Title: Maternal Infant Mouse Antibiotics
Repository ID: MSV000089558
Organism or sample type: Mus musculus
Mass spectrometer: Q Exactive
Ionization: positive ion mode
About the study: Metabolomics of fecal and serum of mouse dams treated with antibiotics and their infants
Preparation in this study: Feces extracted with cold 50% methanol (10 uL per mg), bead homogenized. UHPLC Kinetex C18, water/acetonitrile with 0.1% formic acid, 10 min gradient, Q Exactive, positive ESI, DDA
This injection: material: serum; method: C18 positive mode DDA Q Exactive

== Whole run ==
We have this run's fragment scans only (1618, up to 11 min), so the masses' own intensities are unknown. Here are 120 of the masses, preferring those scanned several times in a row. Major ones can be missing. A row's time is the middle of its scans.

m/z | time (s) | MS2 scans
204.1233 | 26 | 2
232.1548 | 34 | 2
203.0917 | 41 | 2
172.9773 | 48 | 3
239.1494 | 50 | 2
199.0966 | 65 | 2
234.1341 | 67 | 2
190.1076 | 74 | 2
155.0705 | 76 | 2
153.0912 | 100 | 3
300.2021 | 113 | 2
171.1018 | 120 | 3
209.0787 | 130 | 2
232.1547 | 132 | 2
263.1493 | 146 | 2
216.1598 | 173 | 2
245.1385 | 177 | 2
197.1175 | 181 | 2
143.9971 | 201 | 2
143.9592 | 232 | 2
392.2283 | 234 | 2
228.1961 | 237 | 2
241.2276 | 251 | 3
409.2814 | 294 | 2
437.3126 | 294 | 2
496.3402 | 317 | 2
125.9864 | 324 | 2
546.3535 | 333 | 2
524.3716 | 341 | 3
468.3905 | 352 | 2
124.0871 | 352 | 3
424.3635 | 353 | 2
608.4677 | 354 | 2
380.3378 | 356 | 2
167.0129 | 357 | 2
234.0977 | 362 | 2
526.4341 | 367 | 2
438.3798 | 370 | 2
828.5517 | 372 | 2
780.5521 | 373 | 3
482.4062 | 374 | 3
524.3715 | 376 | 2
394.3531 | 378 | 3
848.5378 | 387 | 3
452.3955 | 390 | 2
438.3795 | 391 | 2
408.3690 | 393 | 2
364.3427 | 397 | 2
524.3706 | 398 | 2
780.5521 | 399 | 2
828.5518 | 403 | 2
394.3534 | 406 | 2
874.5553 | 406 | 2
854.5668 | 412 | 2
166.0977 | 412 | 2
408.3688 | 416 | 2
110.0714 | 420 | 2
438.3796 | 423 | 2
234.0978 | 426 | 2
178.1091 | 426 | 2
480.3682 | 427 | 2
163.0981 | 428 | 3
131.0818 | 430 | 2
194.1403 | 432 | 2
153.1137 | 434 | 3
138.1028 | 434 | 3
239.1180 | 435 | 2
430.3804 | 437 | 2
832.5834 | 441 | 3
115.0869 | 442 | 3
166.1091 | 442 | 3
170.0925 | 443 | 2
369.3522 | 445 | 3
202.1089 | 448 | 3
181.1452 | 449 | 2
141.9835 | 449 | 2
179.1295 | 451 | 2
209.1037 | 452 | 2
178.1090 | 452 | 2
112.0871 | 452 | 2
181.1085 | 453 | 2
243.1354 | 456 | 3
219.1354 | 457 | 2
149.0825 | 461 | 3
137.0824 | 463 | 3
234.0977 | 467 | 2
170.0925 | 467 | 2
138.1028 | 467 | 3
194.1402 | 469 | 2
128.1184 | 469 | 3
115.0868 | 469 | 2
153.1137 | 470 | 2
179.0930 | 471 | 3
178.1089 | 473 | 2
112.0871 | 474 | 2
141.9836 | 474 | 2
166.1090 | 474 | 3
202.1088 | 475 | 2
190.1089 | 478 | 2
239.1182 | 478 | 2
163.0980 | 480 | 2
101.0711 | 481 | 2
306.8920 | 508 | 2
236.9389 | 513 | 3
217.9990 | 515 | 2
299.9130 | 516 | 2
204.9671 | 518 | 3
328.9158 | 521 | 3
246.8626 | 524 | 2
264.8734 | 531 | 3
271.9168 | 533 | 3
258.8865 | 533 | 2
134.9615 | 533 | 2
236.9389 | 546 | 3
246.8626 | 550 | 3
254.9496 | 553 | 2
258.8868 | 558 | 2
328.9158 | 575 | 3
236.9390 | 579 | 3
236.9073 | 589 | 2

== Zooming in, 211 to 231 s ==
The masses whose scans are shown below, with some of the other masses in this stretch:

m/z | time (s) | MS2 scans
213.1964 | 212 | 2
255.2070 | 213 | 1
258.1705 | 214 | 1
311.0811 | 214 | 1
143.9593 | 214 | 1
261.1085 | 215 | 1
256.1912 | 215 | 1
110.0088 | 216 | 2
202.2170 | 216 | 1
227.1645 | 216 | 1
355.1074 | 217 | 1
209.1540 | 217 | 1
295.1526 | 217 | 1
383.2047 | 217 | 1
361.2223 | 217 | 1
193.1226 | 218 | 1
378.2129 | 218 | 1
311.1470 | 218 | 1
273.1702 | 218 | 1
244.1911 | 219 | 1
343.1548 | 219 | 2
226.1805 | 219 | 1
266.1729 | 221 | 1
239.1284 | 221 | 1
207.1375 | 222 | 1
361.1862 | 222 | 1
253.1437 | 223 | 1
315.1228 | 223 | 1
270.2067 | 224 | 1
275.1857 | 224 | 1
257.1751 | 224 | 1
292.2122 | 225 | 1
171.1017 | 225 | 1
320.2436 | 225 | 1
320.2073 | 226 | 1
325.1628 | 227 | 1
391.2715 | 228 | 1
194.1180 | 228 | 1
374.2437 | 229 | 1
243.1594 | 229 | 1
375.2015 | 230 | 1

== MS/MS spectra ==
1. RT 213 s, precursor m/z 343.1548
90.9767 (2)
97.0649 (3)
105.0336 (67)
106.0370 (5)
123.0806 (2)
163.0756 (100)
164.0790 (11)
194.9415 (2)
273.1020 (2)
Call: [M+H]+ of C20H22O5; best candidate, uncertain: Di(propylene glycol) dibenzoate, CC(COCC(C)OC(=O)c1ccccc1)OC(=O)c1ccccc1. Estimated probability 0.60. Likely class: Benzene and substituted derivatives.
Fragment ions:
105.0336 C7H5O+
163.0756 C10H11O2+
Structure candidates for C20H22O5 [M+H]+, most likely first:
Di(propylene glycol) dibenzoate, CC(COCC(C)OC(=O)c1ccccc1)OC(=O)c1ccccc1 (0.60)
2-(2-benzoyloxypropoxy)propyl benzoate, CC(COC(=O)c1ccccc1)OCC(C)OC(=O)c1ccccc1 (0.11)
3-(3-benzoyloxypropoxy)propyl benzoate, O=C(OCCCOCCCOC(=O)c1ccccc1)c1ccccc1 (0.10)
2-(1-benzoyloxypropan-2-yloxy)propyl benzoate, CC(COC(=O)c1ccccc1)OC(C)COC(=O)c1ccccc1 (0.09)
none of these (0.10)

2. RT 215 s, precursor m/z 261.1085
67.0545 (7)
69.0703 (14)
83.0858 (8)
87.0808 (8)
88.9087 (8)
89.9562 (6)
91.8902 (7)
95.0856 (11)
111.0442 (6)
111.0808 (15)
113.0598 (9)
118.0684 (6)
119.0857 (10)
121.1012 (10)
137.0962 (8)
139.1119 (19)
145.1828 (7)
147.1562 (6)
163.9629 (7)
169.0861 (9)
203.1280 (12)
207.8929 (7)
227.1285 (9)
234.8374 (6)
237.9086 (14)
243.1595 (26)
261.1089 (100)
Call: By mass alone: 139.1119 C9H15O+, 137.0962 C9H13O+, 121.1012 C9H13+, 119.0857 C9H11+, 113.0598 C6H9O2+, 111.0808 C7H11O+, 111.0442 C6H7O2+, 95.0856 C7H11+, 87.0808 C5H11O+, 83.0858 C6H11+, 69.0703 C5H9+, 67.0545 C5H7+.

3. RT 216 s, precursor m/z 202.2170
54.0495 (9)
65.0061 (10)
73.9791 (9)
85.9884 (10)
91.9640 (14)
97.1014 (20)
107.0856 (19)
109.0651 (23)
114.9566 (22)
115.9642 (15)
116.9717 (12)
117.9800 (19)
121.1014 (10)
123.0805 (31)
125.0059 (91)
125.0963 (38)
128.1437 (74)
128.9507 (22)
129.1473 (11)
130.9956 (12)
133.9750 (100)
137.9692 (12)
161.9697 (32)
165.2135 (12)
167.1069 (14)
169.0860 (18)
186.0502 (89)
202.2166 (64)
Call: Likely formula C12H27NO ([M+H]+, ion C12H28NO+). Some main peaks are unassigned, so the spectrum may be mixed.

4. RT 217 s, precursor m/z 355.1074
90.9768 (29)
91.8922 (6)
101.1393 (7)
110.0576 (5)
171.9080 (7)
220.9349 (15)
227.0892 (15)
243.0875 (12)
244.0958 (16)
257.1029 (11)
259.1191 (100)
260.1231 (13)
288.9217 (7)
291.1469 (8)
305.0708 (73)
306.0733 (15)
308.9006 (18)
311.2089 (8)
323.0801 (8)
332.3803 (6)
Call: Likely formula C14H18N4O5S ([M+H]+, ion C14H19N4O5S+). This scan alone may not settle the call. Estimated probability 0.90.
Fragment ions:
243.0875 C12H11N4O2+
244.0958 C12H12N4O2+•
257.1029 C13H13N4O2+
259.1191 C13H15N4O2+ (loss of CH4O3S)
305.0708 C13H13N4O3S+

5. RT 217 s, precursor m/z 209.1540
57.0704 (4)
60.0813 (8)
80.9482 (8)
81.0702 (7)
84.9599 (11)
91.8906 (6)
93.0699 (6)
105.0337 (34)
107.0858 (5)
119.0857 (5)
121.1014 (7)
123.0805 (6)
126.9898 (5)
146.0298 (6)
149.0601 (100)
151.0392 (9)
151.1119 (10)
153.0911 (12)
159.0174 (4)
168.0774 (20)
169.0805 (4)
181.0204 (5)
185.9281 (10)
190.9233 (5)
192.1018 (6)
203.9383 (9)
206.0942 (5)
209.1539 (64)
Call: The ion is C13H21O2+. This scan alone may not settle the call.

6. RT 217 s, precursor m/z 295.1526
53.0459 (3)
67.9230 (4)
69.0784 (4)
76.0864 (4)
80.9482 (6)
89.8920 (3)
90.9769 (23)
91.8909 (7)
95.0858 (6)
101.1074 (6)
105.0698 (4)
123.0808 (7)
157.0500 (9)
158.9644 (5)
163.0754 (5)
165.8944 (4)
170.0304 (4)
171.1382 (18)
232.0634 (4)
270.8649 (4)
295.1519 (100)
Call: By mass alone: 171.1382 C10H19O2+, 157.0500 C7H9O4+, 123.0808 C8H11O+, 105.0698 C8H9+, 101.1074 C5H13N2+, 95.0858 C7H11+.

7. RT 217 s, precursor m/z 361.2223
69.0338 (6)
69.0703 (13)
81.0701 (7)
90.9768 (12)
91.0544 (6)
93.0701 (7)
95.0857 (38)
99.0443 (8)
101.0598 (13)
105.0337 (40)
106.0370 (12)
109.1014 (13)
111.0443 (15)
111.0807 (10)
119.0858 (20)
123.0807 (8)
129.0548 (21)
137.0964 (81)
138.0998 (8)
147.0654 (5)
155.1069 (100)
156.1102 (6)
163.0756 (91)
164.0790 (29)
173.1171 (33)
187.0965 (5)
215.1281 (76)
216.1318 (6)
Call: Best ion formula, uncertain: C18H33O7+. Estimated probability 0.70.
Fragment ions:
69.0338 C4H5O+
69.0703 C5H9+
81.0701 C6H9+
91.0544 C7H7+
93.0701 C7H9+
95.0857 C7H11+
99.0443 C5H7O2+
101.0598 C5H9O2+
105.0337 C7H5O+
109.1014 C8H13+
111.0443 C6H7O2+
111.0807 C7H11O+
119.0858 C9H11+
123.0807 C8H11O+
129.0548 C6H9O3+
137.0964 C9H13O+
147.0654 C6H11O4+
155.1069 C9H15O2+
163.0756 C10H11O2+
173.1171 C9H17O3+
187.0965 C9H15O4+
215.1281 C11H19O4+

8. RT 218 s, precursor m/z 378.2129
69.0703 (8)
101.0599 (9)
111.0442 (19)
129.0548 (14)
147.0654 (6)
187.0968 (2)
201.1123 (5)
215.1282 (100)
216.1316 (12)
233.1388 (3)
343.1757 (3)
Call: Likely formula C17H28O8 ([M+NH4]+, ion C17H32NO8+). Estimated probability 0.99. Likely class: Carboxylic acids and derivatives.
Fragment ions:
69.0703 C5H9+
101.0599 C5H9O2+
111.0442 C6H7O2+
129.0548 C6H9O3+
147.0654 C6H11O4+
201.1123 C10H17O4+
215.1282 C11H19O4+

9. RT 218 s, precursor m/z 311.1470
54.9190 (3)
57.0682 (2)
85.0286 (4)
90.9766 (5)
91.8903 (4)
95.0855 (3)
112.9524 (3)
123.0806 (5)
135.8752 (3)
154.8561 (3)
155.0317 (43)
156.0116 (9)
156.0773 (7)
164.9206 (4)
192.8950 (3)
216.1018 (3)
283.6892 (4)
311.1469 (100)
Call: Best ion formula, uncertain: C14H24NaO6+. Estimated probability 0.65.
Fragment ions:
85.0286 C4H5O2+
95.0855 C7H11+
123.0806 C8H11O+
155.0317 C5H8NaO4+
311.1469 precursor

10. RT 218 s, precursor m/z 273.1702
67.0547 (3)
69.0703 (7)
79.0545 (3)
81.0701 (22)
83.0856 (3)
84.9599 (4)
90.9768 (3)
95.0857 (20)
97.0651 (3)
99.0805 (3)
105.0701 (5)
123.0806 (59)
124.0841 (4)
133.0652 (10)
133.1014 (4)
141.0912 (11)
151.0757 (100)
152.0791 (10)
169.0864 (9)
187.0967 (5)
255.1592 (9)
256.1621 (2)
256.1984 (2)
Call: The ion is C14H25O5+. Estimated probability 0.99.
Fragment ions:
69.0703 C5H9+
81.0701 C6H9+
95.0857 C7H11+
105.0701 C8H9+
123.0806 C8H11O+
133.0652 C9H9O+
141.0912 C8H13O2+
169.0864 C9H13O3+
187.0967 C9H15O4+ (loss of C5H10O)
255.1592 C14H23O4+ (loss of H2O)

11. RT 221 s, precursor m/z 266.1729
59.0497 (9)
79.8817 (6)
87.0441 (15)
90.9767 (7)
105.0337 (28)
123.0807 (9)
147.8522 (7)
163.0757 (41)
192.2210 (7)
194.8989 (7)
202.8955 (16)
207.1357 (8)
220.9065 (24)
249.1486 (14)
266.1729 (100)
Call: By mass alone: 87.0441 C4H7O2+, 59.0497 C3H7O+.

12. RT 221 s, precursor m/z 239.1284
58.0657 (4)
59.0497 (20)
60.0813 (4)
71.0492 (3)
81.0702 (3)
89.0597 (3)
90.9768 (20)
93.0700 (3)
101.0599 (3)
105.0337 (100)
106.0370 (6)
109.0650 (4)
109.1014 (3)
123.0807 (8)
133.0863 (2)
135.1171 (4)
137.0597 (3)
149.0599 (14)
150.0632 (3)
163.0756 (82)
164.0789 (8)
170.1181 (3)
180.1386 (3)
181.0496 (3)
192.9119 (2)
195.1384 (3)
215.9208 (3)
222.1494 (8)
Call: Best ion formula, uncertain: C13H19O4+. Possibly formed in the source. Estimated probability 0.71.
Fragment ions:
59.0497 C3H7O+
105.0337 C7H5O+
123.0807 C8H11O+
149.0599 C9H9O2+ (loss of C4H10O2)
163.0756 C10H11O2+ (loss of C3H8O2)

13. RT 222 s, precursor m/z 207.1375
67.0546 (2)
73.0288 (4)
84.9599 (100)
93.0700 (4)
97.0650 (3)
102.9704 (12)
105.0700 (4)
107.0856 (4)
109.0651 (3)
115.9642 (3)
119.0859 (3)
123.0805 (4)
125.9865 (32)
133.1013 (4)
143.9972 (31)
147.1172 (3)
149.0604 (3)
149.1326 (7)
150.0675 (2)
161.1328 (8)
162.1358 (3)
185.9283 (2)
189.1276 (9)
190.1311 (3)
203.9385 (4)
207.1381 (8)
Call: Best ion formula, uncertain: C13H19O2+. This spectrum alone may not be enough to confirm it. Some main peaks are unassigned, so the spectrum may be mixed.

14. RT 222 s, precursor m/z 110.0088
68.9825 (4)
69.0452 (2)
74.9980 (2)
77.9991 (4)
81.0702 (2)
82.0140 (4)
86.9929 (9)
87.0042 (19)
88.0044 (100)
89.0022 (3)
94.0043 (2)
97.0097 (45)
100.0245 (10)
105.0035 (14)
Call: Likely magnesium adduct ion: MgC3H4NO2+. This scan alone may not settle the call. Estimated probability 0.94.

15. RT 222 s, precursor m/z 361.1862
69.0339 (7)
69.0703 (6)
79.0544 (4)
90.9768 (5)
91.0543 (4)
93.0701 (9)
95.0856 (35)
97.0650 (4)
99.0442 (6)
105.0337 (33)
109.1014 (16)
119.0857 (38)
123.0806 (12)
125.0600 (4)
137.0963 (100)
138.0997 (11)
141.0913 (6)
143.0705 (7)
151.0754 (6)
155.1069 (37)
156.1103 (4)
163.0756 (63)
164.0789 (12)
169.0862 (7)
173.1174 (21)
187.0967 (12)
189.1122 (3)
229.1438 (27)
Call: Best ion formula, uncertain: C17H29O8+. Estimated probability 0.70.
Fragment ions:
69.0339 C4H5O+
69.0703 C5H9+
93.0701 C7H9+
95.0856 C7H11+
97.0650 C6H9O+
99.0442 C5H7O2+
105.0337 C7H5O+
109.1014 C8H13+
119.0857 C9H11+
123.0806 C8H11O+
125.0600 C7H9O2+
137.0963 C9H13O+
141.0913 C8H13O2+
143.0705 C7H11O3+
151.0754 C9H11O2+
155.1069 C9H15O2+
163.0756 C10H11O2+
169.0862 C9H13O3+
173.1174 C9H17O3+
187.0967 C9H15O4+
229.1438 C12H21O4+

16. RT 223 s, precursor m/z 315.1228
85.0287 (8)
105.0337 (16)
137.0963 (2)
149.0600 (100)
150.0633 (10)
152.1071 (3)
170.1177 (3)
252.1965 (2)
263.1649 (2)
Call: Likely Diethylene glycol dibenzoate, O=C(OCCOCCOC(=O)c1ccccc1)c1ccccc1 (C18H18O5, [M+H]+). Estimated probability 0.83.
Fragment ions:
85.0287 C4H5O2+
105.0337 C7H5O+ benzoyl
149.0600 C9H9O2+ (piece *CCOC(=O)c1ccccc1)
Structure candidates for C18H18O5 [M+H]+, most likely first:
Diethylene glycol dibenzoate, O=C(OCCOCCOC(=O)c1ccccc1)c1ccccc1 (0.83)
none of these (0.17)

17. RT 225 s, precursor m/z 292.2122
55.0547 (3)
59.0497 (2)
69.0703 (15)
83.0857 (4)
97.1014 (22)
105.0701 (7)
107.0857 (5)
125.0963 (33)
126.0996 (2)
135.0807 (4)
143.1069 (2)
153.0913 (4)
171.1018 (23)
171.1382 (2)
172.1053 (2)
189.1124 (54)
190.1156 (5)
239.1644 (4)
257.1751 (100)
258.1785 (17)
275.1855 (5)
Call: [M+NH4]+ of C14H26O5; best candidate, uncertain: neopentyl glycol azelate, CC(C)(CO)COC(=O)CCCCCCCC(=O)O. Estimated probability 0.54. Likely class: Hydroxy acids and derivatives.
Fragment ions:
69.0703 C5H9+
83.0857 C6H11+
97.1014 C7H13+
105.0701 C8H9+
107.0857 C8H11+
125.0963 C8H13O+
189.1124 C9H17O4+
239.1644 C14H23O3+ (loss of 2 H2O + NH3)
257.1751 C14H25O4+ (loss of H2O + NH3)
275.1855 C14H27O5+ (loss of NH3)
Structure candidates for C14H26O5 [M+NH4]+, most likely first:
neopentyl glycol azelate, CC(C)(CO)COC(=O)CCCCCCCC(=O)O (0.54)
9-(5-hydroxypentoxy)-9-oxononanoic acid, O=C(O)CCCCCCCC(=O)OCCCCCO (0.04)
none of these (0.42)

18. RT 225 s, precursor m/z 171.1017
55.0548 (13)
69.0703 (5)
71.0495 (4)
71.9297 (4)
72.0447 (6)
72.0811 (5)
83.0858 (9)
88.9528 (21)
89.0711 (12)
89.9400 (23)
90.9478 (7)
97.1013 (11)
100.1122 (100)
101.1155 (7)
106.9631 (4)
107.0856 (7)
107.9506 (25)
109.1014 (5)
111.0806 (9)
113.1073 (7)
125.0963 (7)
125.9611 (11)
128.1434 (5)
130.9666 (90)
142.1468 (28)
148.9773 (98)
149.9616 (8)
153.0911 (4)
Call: Likely formula C9H14O3 ([M+H]+, ion C9H15O3+). Some main peaks are unassigned, so the spectrum may be mixed.

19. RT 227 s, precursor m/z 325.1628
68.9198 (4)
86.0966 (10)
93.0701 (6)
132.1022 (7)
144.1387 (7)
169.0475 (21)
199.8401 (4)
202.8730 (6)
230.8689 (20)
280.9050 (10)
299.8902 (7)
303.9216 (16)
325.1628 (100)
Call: By mass alone: 144.1387 C8H18NO+, 132.1022 C6H14NO2+, 93.0701 C7H9+, 86.0966 C5H12N+.

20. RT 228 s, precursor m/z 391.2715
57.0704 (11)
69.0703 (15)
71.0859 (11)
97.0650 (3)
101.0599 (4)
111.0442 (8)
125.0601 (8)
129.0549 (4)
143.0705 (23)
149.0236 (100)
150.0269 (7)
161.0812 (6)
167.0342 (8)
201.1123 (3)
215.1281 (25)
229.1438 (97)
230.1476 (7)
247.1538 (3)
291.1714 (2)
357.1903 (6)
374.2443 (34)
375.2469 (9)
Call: Neutral losses: NH3 to 374.2443. By mass alone: 161.0812 C7H13O4+, 143.0705 C7H11O3+, 125.0601 C7H9O2+, 111.0442 C6H7O2+, 71.0859 C5H11+, 69.0703 C5H9+, 57.0704 C4H9+.

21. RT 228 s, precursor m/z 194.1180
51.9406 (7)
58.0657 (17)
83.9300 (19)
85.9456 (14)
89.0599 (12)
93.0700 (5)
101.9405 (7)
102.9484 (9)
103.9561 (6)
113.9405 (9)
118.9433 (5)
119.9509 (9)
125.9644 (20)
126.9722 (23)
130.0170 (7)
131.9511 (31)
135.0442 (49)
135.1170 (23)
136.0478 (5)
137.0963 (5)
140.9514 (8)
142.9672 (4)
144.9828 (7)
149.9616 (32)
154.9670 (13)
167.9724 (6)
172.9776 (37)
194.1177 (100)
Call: Best ion formula, uncertain: C11H16NO2+. This scan alone may not settle the call.

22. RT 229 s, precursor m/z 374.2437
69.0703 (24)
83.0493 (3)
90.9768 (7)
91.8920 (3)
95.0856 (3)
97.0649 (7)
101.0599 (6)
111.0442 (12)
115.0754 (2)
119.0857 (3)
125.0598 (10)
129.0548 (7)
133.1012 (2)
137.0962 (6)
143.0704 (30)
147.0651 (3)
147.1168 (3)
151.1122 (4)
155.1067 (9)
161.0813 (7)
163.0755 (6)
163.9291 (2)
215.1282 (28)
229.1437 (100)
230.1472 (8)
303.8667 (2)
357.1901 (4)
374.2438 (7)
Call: By mass alone: 161.0813 C7H13O4+, 155.1067 C9H15O2+, 143.0704 C7H11O3+, 137.0962 C9H13O+, 129.0548 C6H9O3+, 125.0598 C7H9O2+, 111.0442 C6H7O2+, 101.0599 C5H9O2+, 97.0649 C6H9O+, 69.0703 C5H9+. Candidate ion formulas, none certain: C17H38NNaO4P+, score 0.11.

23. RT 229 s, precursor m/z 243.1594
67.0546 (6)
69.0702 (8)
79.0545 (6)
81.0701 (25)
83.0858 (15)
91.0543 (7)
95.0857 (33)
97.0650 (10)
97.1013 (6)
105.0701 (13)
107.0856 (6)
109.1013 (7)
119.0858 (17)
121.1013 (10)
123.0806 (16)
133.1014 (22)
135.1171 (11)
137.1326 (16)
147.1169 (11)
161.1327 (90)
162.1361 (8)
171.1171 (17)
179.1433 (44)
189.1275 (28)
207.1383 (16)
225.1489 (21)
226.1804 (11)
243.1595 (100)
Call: Tentatively the lipid FA 13:2;O2 (C13H22O4, [M+H]+). Estimated probability 0.50.
Fragment ions:
67.0546 C5H7+
69.0702 C5H9+
79.0545 C6H7+
81.0701 C6H9+
83.0858 C6H11+
91.0543 C7H7+
95.0857 C7H11+
97.0650 C6H9O+
97.1013 C7H13+
105.0701 C8H9+
107.0856 C8H11+
109.1013 C8H13+
119.0858 C9H11+
121.1013 C9H13+
123.0806 C8H11O+
133.1014 C10H13+
135.1171 C10H15+
137.1326 C10H17+
147.1169 C11H15+
161.1327 C12H17+
171.1171 C13H15+
179.1433 C12H19O+ (loss of CH2O2 + H2O)
189.1275 C13H17O+ (loss of 3 H2O)
207.1383 C13H19O2+ (loss of 2 H2O)
225.1489 C13H21O3+ (loss of H2O)
243.1595 precursor

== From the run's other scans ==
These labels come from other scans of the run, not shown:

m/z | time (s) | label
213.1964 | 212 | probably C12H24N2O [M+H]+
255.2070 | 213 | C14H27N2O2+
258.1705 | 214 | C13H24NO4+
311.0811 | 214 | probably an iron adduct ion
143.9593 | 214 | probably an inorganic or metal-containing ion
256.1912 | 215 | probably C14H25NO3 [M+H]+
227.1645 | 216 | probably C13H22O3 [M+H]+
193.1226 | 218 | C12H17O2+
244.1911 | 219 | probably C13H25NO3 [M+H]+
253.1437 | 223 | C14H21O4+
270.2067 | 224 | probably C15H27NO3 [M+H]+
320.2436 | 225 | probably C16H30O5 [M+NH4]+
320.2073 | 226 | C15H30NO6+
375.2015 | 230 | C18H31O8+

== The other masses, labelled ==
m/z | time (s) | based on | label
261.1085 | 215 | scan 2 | unassigned
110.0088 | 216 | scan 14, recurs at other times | probably a magnesium adduct ion (perhaps background, or a peak's tail)
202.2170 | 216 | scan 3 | probably C12H27NO [M+H]+ (the spectrum may be mixed)
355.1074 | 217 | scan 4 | probably C14H18N4O5S [M+H]+
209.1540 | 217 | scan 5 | probably C13H21O2+
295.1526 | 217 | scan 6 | unassigned
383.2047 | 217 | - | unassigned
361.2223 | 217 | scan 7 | tentatively C18H33O7+
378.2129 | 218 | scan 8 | probably C17H28O8 [M+NH4]+
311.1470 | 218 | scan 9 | tentatively C14H24NaO6+
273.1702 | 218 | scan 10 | C14H25O5+
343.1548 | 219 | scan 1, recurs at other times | tentatively Di(propylene glycol) dibenzoate, C20H22O5 [M+H]+, usually a lab contaminant (perhaps background, or a peak's tail)
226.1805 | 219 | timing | probably [M+H-H2O]+ of the molecule that gives 244.1911 (C13H25NO3)
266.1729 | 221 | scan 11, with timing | probably [M+Na]+ of the molecule that gives 244.1911 (C13H25NO3)
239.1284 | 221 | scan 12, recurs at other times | tentatively C13H19O4+ (perhaps background, or a peak's tail)
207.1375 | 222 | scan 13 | tentatively C13H19O2+ (the spectrum may be mixed)
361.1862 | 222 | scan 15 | tentatively C17H29O8+
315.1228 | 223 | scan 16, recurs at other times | likely Diethylene glycol dibenzoate, C18H18O5 [M+H]+, usually a lab contaminant (perhaps background, or a peak's tail)
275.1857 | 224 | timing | probably [M+H]+ of the molecule that gives 292.2122 (tentatively neopentyl glycol azelate), usually a lab contaminant
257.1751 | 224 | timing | probably [M+H-H2O]+ of the molecule that gives 292.2122 (tentatively neopentyl glycol azelate), usually a lab contaminant
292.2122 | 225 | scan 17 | tentatively neopentyl glycol azelate, C14H26O5 [M+NH4]+, usually a lab contaminant
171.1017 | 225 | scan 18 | probably C9H14O3 [M+H]+ (the spectrum may be mixed)
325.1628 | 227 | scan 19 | unassigned
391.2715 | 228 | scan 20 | unassigned
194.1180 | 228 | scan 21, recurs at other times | tentatively C11H16NO2+ (perhaps background, or a peak's tail)
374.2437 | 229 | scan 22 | unassigned
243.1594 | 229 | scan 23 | tentatively FA 13:2;O2, C13H22O4 [M+H]+

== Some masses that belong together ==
- At 219 s, 3 masses probably come from one molecule, C13H25NO3: 244.1911 [M+H]+, 266.1729 [M+Na]+ and 226.1805 [M+H-H2O]+.
- At 225 s, 3 masses probably come from one molecule, tentatively neopentyl glycol azelate (C14H26O5), usually a lab contaminant: 292.2122 [M+NH4]+, 275.1857 [M+H]+ and 257.1751 [M+H-H2O]+.